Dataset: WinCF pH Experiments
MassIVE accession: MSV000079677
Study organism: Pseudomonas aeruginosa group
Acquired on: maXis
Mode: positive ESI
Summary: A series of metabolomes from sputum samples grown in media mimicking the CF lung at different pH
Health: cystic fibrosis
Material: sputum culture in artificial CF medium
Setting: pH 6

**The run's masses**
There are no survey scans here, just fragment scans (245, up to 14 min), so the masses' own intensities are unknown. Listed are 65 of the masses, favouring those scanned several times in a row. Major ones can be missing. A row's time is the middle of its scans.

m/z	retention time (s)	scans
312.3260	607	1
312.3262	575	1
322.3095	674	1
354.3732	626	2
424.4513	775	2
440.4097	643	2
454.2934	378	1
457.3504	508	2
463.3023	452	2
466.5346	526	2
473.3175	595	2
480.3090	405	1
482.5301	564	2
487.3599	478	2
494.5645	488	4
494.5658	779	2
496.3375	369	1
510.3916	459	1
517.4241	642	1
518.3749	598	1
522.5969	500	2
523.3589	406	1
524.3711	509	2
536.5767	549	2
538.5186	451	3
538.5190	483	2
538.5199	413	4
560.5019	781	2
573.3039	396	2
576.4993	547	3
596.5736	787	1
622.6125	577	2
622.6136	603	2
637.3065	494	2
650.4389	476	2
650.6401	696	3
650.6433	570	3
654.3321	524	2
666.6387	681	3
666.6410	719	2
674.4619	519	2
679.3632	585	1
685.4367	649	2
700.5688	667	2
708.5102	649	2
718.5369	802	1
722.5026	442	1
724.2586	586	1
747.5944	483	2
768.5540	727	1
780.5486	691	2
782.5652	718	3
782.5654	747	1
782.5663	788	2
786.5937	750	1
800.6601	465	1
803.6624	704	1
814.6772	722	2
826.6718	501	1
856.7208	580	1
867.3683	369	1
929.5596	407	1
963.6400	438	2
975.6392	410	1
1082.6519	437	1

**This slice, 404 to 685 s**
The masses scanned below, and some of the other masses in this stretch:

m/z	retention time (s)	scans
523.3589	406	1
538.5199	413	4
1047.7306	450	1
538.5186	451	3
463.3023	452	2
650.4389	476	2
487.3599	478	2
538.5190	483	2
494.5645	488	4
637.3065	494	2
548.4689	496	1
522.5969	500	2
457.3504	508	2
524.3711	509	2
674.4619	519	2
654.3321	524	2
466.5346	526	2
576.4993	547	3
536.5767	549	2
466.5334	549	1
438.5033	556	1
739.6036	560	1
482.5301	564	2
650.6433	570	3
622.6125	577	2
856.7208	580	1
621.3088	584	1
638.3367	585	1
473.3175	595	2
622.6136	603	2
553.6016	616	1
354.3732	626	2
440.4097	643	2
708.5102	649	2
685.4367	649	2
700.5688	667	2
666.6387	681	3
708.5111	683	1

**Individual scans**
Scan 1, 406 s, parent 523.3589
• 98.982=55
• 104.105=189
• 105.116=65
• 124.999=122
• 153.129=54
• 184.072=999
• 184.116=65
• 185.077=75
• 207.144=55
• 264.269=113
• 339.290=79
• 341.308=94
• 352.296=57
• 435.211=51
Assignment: Best ion formula, uncertain: C26H53NO7P+. What was isolated is the M+1 isotope of that ion. Estimated probability 0.79.

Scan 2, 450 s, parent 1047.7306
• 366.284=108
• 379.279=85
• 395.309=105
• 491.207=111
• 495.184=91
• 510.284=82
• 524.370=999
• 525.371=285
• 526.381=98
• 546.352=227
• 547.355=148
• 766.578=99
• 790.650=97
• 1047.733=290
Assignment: Best ion formula, uncertain: C52H109N2O14P2+. This ion alone may not settle the call. Some main peaks are unassigned, so the spectrum may be mixed.

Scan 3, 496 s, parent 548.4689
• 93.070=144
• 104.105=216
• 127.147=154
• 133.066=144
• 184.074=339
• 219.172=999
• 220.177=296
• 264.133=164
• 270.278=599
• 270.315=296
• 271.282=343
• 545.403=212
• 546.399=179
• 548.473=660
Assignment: Fragments with one fitting formula: 127.147 C9H19+, 93.070 C7H9+.

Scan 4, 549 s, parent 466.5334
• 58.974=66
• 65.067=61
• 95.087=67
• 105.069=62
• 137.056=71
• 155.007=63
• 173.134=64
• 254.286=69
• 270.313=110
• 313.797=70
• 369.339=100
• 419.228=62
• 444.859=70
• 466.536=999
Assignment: Best ion formula, uncertain: C32H68N+.

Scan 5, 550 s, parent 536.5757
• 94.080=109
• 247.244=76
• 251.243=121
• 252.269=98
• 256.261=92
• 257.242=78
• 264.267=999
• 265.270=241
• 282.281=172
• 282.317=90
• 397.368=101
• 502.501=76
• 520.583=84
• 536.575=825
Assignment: Best ion formula, uncertain: C36H74NO+. Estimated probability 0.54.
Fragment ions:
- 252.269 C17H34N+
- 264.267 C18H34N+
- 282.317 C19H40N+
- 536.575 precursor

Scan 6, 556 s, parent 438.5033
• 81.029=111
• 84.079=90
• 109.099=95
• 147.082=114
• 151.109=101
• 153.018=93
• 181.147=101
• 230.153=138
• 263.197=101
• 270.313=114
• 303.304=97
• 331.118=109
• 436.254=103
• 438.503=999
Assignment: Best ion formula, uncertain: C30H64N+.

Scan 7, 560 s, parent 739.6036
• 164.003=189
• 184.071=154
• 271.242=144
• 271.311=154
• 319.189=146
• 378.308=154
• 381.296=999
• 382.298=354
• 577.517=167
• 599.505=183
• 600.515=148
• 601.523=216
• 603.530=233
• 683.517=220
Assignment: Composition C42H84NaO8+; not identified further. A better scan would help confirm this.

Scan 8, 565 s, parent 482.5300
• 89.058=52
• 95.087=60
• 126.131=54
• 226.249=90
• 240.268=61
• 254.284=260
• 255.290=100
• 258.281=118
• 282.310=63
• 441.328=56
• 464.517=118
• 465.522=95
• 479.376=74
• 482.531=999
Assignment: Composition C32H68NO+; not identified further. A better scan would help confirm this.

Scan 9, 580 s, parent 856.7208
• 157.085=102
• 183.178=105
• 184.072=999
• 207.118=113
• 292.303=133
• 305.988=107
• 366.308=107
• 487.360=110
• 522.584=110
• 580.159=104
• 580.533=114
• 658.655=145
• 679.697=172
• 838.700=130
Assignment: A weak lead: PC O-42:2, C50H98NO7P, [M+H]+. A better scan would help confirm this. Estimated probability 0.62.
Fragment ions:
- 157.085 C8H13O3+
- 207.118 C16H15+
- 679.697 C45H91O3+
- 838.700 C50H97NO6P+

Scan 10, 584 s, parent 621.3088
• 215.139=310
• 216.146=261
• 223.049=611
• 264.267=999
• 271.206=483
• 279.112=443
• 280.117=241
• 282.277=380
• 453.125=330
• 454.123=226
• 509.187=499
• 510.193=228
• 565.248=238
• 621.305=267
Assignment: Composition C33H51O7P2+; not identified further. A better scan would help confirm this. Some main peaks are unassigned, so the spectrum may be mixed.

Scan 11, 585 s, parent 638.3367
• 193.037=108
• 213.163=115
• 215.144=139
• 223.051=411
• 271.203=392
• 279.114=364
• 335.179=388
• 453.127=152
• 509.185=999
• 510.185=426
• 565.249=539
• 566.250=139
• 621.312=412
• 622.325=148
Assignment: Best ion formula, uncertain: C33H54NO7P2+. Estimated probability 0.58.
Fragment ions:
- 193.037 C9H7NO4+•
- 213.163 C16H21+
- 215.144 C15H19O+
- 223.051 C11H12O3P+
- 279.114 C15H20O3P+
- 335.179 C26H23+
- 509.185 C25H35O7P2+
- 565.249 C29H43O7P2+
- 621.312 C33H51O7P2+

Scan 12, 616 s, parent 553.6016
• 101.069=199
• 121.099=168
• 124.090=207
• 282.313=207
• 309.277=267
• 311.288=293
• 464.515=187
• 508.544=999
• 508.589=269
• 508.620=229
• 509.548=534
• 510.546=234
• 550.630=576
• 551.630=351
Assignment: Mass differences fit C2H7N to 508.544.

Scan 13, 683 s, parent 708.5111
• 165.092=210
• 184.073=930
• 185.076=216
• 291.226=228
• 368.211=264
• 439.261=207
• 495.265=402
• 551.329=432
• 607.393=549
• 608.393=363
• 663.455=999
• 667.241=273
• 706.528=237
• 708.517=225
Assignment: Mass differences fit C2H7N to 663.455. Fragments with one fitting formula: 165.092 C10H13O2+.

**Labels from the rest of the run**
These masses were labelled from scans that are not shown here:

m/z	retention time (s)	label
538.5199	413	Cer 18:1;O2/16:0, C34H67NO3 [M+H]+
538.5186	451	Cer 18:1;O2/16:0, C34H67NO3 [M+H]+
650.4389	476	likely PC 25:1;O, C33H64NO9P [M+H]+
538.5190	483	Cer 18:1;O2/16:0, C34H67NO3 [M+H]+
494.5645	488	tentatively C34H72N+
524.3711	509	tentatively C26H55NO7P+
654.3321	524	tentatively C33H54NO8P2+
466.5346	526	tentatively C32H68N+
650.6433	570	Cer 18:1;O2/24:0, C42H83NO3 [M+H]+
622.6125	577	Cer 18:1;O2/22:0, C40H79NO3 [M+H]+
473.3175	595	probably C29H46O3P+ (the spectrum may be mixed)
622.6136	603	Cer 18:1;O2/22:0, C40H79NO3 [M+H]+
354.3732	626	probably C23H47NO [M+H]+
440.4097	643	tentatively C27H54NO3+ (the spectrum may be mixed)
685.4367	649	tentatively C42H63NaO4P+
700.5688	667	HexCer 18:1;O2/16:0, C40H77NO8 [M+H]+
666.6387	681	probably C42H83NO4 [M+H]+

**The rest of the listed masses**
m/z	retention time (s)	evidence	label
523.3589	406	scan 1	perhaps an isotope peak of C26H53NO7P+
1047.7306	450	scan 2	tentatively C52H109N2O14P2+ (the spectrum may be mixed)
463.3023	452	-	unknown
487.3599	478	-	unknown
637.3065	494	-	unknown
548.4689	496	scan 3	unknown
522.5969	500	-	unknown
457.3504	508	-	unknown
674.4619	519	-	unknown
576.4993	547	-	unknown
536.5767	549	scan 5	tentatively C36H74NO+
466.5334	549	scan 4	tentatively C32H68N+
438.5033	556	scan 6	tentatively C30H64N+
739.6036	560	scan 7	probably C42H84NaO8+
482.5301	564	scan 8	probably C32H68NO+
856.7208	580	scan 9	tentatively PC O-42:2, C50H98NO7P [M+H]+
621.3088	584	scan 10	probably C33H51O7P2+ (the spectrum may be mixed)
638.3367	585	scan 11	tentatively C33H54NO7P2+
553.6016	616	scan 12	unknown
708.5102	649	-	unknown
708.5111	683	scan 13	unknown